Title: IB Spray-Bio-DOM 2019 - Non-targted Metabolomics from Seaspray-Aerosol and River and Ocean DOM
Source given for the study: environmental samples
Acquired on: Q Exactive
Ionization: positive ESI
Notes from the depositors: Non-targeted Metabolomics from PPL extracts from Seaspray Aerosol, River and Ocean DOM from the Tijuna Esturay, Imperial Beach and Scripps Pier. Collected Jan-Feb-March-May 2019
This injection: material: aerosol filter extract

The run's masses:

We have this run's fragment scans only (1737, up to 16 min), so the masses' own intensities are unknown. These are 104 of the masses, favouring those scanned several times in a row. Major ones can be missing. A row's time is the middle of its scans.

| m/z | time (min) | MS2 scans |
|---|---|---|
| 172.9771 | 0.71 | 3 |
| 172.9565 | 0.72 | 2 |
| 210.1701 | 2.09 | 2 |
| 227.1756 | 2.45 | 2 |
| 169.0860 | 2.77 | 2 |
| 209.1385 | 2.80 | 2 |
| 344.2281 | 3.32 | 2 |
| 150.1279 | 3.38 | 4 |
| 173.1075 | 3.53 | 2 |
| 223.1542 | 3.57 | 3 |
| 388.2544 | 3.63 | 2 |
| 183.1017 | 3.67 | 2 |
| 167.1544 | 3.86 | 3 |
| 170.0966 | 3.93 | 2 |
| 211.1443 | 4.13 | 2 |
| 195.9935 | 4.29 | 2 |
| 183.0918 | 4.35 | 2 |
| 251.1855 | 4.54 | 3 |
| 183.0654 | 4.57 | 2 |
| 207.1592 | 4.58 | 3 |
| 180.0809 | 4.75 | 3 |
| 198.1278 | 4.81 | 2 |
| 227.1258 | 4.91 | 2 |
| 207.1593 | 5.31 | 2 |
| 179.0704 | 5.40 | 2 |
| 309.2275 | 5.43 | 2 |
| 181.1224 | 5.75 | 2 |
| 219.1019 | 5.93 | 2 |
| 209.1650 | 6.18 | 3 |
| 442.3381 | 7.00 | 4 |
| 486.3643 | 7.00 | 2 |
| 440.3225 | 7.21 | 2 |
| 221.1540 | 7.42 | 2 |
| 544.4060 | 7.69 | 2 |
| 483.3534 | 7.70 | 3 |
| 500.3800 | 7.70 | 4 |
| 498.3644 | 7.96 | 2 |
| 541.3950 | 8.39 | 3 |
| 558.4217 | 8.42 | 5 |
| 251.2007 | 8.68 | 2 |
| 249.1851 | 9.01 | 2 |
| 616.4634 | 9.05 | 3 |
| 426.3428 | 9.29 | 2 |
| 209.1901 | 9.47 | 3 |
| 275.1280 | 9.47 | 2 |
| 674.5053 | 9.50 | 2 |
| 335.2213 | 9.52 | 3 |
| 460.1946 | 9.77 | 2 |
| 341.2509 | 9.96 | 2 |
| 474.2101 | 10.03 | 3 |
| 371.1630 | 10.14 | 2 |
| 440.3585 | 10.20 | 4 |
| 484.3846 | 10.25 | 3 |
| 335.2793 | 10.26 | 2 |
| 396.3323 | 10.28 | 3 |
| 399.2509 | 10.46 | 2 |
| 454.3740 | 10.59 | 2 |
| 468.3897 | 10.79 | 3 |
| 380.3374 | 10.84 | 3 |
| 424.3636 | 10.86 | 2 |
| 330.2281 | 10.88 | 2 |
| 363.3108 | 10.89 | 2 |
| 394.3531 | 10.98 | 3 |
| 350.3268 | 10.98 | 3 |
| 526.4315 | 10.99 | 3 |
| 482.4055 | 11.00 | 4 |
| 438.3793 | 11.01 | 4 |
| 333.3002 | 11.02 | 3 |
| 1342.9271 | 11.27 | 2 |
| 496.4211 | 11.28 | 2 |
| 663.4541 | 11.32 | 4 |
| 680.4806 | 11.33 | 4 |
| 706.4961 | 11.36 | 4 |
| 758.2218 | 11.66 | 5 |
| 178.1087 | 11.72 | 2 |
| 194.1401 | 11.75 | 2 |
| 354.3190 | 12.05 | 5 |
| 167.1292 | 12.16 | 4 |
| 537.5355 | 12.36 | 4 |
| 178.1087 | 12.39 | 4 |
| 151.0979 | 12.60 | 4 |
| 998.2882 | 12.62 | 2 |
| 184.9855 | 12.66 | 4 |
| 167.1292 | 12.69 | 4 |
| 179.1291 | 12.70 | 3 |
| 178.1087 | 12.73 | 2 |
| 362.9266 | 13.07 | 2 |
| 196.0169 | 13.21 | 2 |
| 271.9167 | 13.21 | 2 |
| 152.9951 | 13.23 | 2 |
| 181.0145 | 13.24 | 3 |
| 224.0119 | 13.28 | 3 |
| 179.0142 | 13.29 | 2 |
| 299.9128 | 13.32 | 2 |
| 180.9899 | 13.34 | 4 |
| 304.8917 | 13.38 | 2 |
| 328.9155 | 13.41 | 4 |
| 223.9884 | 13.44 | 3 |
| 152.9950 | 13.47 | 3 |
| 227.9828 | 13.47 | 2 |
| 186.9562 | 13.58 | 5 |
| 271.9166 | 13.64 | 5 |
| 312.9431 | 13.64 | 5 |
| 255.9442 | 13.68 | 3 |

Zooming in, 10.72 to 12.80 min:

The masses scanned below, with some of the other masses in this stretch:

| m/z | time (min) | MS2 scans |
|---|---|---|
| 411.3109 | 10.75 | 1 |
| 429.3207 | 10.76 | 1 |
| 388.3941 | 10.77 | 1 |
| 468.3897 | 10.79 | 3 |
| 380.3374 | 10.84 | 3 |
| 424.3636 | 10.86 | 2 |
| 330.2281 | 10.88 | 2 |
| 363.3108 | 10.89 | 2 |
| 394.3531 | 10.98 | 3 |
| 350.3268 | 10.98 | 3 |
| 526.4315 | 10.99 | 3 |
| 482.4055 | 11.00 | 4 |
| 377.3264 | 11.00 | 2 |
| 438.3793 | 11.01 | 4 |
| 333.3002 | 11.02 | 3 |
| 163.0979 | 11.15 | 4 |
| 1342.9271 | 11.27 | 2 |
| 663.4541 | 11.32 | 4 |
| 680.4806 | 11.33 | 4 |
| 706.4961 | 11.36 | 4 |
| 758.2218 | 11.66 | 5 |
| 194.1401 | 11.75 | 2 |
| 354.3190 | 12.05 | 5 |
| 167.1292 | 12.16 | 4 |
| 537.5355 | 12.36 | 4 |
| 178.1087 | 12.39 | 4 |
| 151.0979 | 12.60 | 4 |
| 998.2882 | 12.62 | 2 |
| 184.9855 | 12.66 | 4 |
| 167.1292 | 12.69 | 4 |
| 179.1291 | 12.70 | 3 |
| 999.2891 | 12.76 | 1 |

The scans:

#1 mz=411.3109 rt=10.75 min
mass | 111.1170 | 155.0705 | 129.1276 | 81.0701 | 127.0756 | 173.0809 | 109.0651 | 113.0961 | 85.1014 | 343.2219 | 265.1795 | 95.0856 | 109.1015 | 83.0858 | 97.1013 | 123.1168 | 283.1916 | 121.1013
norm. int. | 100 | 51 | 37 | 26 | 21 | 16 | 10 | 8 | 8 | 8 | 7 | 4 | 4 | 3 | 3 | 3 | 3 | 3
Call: Ion formula C24H43O5+; adduct and structure open. (p = 0.91).
Peaks:
  265.1795: C16H25O3+ loss of C8H18O2
  173.0809: C8H13O4+
  155.0705: C8H11O3+
  129.1276: C8H17O+
  127.0756: C7H11O2+
  113.0961: C7H13O+
  111.1170: C8H15+
  109.0651: C7H9O+
  95.0856: C7H11+
  85.1014: C6H13+
  81.0701: C6H9+

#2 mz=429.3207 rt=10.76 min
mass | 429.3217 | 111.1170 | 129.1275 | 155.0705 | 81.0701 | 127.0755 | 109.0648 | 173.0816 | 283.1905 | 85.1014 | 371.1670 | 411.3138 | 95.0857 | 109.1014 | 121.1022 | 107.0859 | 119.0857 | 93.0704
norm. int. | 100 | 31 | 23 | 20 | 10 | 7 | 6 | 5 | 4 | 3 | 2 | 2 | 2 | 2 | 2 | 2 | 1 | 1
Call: Ion formula probably C24H45O6+. This ion alone may not settle the call. (p = 0.67).
Peaks:
  429.3217: C24H45O6+ (precursor)
  283.1905: C16H27O4+ loss of C8H18O2
  173.0816: C8H13O4+
  155.0705: C8H11O3+
  129.1275: C8H17O+
  127.0755: C7H11O2+
  121.1022: C9H13+
  119.0857: C9H11+
  111.1170: C8H15+
  109.1014: C8H13+
  109.0648: C7H9O+
  107.0859: C8H11+
  95.0857: C7H11+
  93.0704: C7H9+
  85.1014: C6H13+
  81.0701: C6H9+

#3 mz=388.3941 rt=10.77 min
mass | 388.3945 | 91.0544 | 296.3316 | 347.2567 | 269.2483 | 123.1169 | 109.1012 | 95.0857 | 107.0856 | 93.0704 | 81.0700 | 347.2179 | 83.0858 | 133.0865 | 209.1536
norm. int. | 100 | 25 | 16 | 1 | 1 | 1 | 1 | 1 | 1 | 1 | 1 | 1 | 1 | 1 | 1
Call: Ion formula C27H50N+; adduct and structure open. (p = 1.00). Class: Benzene and substituted derivatives.
Peaks:
  388.3945: C27H50N+ (precursor)
  296.3316: C20H42N+ loss of C7H8
  123.1169: C9H15+
  91.0544: C7H7+

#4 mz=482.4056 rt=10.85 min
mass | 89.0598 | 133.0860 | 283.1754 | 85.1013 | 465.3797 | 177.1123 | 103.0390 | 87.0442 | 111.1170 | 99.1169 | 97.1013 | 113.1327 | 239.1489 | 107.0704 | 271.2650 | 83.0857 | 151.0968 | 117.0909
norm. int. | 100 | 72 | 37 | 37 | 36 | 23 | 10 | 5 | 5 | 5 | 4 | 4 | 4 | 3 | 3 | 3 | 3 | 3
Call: Likely formula C25H52O7 ([M+NH4]+, ion C25H56NO7+). (p = 0.98).
Peaks:
  465.3797: C25H53O7+ loss of NH3
  283.1754: C12H27O7+ loss of C13H29N
  113.1327: C8H17+
  111.1170: C8H15+
  103.0390: C4H7O3+
  99.1169: C7H15+
  97.1013: C7H13+
  87.0442: C4H7O2+
  85.1013: C6H13+

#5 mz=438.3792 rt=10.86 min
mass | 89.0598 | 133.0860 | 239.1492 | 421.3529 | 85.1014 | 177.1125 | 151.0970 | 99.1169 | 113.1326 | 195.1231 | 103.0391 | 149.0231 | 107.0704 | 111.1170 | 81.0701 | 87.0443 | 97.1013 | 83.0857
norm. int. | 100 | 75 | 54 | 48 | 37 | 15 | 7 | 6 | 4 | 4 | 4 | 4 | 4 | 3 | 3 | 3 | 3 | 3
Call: Likely formula C23H48O6 ([M+NH4]+, ion C23H52NO6+). (p = 0.98). Class: Organooxygen compounds.
Peaks:
  421.3529: C23H49O6+ loss of NH3
  239.1492: C10H23O6+ loss of C13H29N
  195.1231: C8H19O5+
  151.0970: C6H15O4+
  113.1326: C8H17+
  99.1169: C7H15+
  85.1014: C6H13+

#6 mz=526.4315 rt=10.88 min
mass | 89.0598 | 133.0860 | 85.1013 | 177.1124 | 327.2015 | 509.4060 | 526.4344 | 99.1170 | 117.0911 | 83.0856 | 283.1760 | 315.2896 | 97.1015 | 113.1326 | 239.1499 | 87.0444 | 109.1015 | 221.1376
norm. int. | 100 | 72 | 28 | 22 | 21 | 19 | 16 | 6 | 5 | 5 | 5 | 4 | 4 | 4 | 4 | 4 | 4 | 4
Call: Likely formula C27H56O8 ([M+NH4]+, ion C27H60NO8+). (p = 0.96). Class: Organooxygen compounds.
Peaks:
  526.4344: C27H60NO8+ (precursor)
  509.4060: C27H57O8+ loss of NH3
  327.2015: C14H31O8+ loss of C13H29N
  283.1760: C12H27O7+
  239.1499: C10H23O6+
  117.0911: C6H13O2+
  113.1326: C8H17+
  99.1170: C7H15+
  97.1015: C7H13+
  85.1013: C6H13+
  83.0856: C6H11+
Candidates for C27H56O8 [M+NH4]+, with the chance of each:
  CCCCCCCCCCCCCOCCOCCOCCOCCOCCOCCOCCO: 19%
  CCCCCCCCCCCC(C)OCCOCCOCCOCCOCCOCCOCCO (in silico): 10%
  other: 71%

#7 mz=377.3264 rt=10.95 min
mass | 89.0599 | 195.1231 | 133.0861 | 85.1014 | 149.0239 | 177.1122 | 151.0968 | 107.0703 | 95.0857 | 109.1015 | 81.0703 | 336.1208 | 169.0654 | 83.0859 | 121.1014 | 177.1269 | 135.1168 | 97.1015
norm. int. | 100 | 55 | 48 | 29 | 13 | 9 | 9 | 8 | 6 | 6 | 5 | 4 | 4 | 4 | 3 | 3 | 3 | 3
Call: [M+H]+ of C21H44O5; a weak lead is 2-[2-[2-(2-tridecoxyethoxy)ethoxy]ethoxy]ethanol, CCCCCCCCCCCCCOCCOCCOCCOCCO or something close to it. (p = 0.61). Class: Organooxygen compounds.
Peaks:
  195.1231: C8H19O5+ loss of C13H26
  151.0968: C6H15O4+
  109.1015: C8H13+
  107.0703: C4H11O3+
  95.0857: C7H11+
  85.1014: C6H13+
  81.0703: C6H9+

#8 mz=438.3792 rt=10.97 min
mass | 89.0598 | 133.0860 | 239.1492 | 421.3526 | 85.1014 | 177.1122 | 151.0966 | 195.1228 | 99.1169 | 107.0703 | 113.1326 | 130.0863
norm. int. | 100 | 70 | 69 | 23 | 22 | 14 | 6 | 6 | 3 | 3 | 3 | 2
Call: Likely formula C23H48O6 ([M+NH4]+, ion C23H52NO6+). (p = 0.99). Class: Organooxygen compounds.
Peaks:
  421.3526: C23H49O6+ loss of NH3
  239.1492: C10H23O6+ loss of C13H29N
  195.1228: C8H19O5+
  151.0966: C6H15O4+
  85.1014: C6H13+

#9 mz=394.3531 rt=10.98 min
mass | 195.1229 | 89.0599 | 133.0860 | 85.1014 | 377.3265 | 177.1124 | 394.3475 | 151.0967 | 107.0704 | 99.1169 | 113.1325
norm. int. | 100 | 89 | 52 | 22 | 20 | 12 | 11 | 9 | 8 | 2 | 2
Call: Comes out with scan 7, and the two masses fit one molecule, C21H44O5, as [M+H]+ there and [M+NH4]+ here. The ion is then C21H48NO5+.
Peaks:
  377.3265: C21H45O5+ loss of NH3
  195.1229: C8H19O5+ loss of C13H29N
  151.0967: C6H15O4+
  107.0704: C4H11O3+
  85.1014: C6H13+
Candidates for C21H44O5 [M+NH4]+, with the chance of each:
  2-[2-[2-(2-tridecoxyethoxy)ethoxy]ethoxy]ethanol, CCCCCCCCCCCCCOCCOCCOCCOCCO: 13%
  2-[2-[2-(2-tridecan-7-yloxyethoxy)ethoxy]ethoxy]ethanol, CCCCCCC(CCCCCC)OCCOCCOCCOCCO: 6%
  CCCCCCCCCCCC(C)OCCOCCOCCOCCO (in silico): 4%
  other: 77%

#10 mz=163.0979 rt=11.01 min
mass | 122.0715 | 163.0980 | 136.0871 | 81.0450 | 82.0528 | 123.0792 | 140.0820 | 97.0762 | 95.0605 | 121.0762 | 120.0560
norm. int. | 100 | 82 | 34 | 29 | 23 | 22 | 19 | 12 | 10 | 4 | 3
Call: Ion formula C8H11N4+; adduct and structure open. (p = 1.00).
Peaks:
  163.0980: C8H11N4+ (precursor)
  136.0871: C7H10N3+ loss of HCN
  123.0792: C6H9N3+•
  122.0715: C6H8N3+ loss of C2H3N
  97.0762: C5H9N2+ loss of C3H2N2
  95.0605: C5H7N2+ loss of C3H4N2
  81.0450: C4H5N2+ loss of C4H6N2

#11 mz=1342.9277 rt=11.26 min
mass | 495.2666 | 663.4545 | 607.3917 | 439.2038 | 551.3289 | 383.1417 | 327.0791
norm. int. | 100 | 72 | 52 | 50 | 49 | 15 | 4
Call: Ion formula C84H130NO8P2+; adduct and structure open. This ion alone may not settle the call. Some main peaks are unassigned, so the spectrum may be mixed.

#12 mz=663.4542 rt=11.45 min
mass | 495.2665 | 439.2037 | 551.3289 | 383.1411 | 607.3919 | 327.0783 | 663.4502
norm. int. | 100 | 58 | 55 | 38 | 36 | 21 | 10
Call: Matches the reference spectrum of Tris(2,4-di-tert-butylphenyl)phosphate. Formula C42H63O4P, ion [M+H]+, structure CC(C)(C)c1ccc(OP(=O)(Oc2ccc(C(C)(C)C)cc2C(C)(C)C)Oc2ccc(C(C)(C)C)cc2C(C)(C)C)c(C(C)(C)C)c1. Stereochemistry is not determined. Belongs to Organic acids and derivatives / Organic phosphoric acids and derivatives.
Peaks:
  663.4502: C42H64O4P+ (precursor)
  607.3919: C38H56O4P+ loss of C4H8
  551.3289: C34H48O4P+ loss of C8H16
  495.2665: C30H40O4P+ loss of C12H24
  439.2037: C26H32O4P+
  383.1411: C22H24O4P+

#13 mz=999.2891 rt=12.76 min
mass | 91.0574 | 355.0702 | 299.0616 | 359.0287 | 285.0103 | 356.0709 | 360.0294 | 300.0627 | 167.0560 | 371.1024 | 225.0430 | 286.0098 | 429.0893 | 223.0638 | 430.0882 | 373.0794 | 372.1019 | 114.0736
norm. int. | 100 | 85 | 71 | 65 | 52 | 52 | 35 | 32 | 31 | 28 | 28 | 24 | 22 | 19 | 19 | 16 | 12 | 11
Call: Likely siloxane background ion. (p = 0.95)

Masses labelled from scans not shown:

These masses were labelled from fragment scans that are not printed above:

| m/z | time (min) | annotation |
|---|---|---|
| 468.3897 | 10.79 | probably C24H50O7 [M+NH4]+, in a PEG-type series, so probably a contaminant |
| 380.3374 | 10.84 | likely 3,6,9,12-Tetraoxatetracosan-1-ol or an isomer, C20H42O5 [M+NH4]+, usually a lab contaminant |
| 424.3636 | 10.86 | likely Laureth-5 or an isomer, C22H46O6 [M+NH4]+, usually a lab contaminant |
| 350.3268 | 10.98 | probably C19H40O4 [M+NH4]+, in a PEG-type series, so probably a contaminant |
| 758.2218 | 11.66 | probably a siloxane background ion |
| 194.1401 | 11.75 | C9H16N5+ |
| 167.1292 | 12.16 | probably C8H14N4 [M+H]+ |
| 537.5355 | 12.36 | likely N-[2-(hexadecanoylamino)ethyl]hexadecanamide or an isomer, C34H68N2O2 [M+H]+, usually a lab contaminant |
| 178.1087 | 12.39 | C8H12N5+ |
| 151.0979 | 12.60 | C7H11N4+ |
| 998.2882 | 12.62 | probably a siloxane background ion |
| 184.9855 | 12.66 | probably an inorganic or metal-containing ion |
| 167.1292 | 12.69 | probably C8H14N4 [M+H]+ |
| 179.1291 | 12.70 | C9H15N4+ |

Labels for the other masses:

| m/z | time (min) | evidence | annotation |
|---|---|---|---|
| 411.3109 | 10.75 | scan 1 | C24H43O5+ |
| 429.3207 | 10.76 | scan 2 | tentatively C24H45O6+ |
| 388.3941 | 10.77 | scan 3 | C27H50N+ |
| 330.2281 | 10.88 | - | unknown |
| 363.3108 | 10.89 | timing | probably [M+H]+ of the molecule that gives 380.3374 (likely 3,6,9,12-Tetraoxatetracosan-1-ol or an isomer), usually a lab contaminant |
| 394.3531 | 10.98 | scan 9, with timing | probably [M+NH4]+ of the molecule that gives 377.3264 (C21H44O5), usually a lab contaminant |
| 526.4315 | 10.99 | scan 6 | probably C27H56O8 [M+NH4]+, in a PEG-type series, so probably a contaminant |
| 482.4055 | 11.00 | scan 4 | probably C25H52O7 [M+NH4]+, in a PEG-type series, so probably a contaminant |
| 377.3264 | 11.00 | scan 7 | tentatively 2-[2-[2-(2-tridecoxyethoxy)ethoxy]ethoxy]ethanol or an isomer, C21H44O5 [M+H]+, usually a lab contaminant |
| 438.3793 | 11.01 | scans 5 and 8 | probably C23H48O6 [M+NH4]+, in a PEG-type series, so probably a contaminant |
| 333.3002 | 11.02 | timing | probably [M+H]+ of the molecule that gives 350.3268 (C19H40O4), in a PEG-type series, so probably a contaminant |
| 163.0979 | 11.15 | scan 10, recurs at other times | C8H11N4+ (perhaps background, or a peak's tail) |
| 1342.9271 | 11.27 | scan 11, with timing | probably [2M+NH4]+ of the molecule that gives 663.4541 (putatively Tris(2,4-di-tert-butylphenyl)phosphate), usually a lab contaminant |
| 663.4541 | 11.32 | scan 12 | putatively Tris(2,4-di-tert-butylphenyl)phosphate, C42H63O4P [M+H]+, usually a lab contaminant |
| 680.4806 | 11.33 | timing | probably [M+NH4]+ of the molecule that gives 663.4541 (putatively Tris(2,4-di-tert-butylphenyl)phosphate), usually a lab contaminant |
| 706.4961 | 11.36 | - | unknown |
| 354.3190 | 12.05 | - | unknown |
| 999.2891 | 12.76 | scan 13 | probably a siloxane background ion |

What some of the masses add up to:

- At 10.84 min, 2 masses probably come from one molecule, likely 3,6,9,12-Tetraoxatetracosan-1-ol or an isomer (C20H42O5), usually a lab contaminant: 380.3374 [M+NH4]+ and 363.3108 [M+H]+.
- At 10.98 min, 2 masses probably come from one molecule, C19H40O4, in a PEG-type series, so probably a contaminant: 350.3268 [M+NH4]+ and 333.3002 [M+H]+.
- At 11.00 min, 2 masses probably come from one molecule, tentatively 2-[2-[2-(2-tridecoxyethoxy)ethoxy]ethoxy]ethanol or an isomer (C21H44O5), usually a lab contaminant: 377.3264 [M+H]+ and 394.3531 [M+NH4]+.
- At 11.32 min, 3 masses probably come from one molecule, putatively Tris(2,4-di-tert-butylphenyl)phosphate (C42H63O4P), usually a lab contaminant: 663.4541 [M+H]+, 680.4806 [M+NH4]+ and 1342.9271 [2M+NH4]+.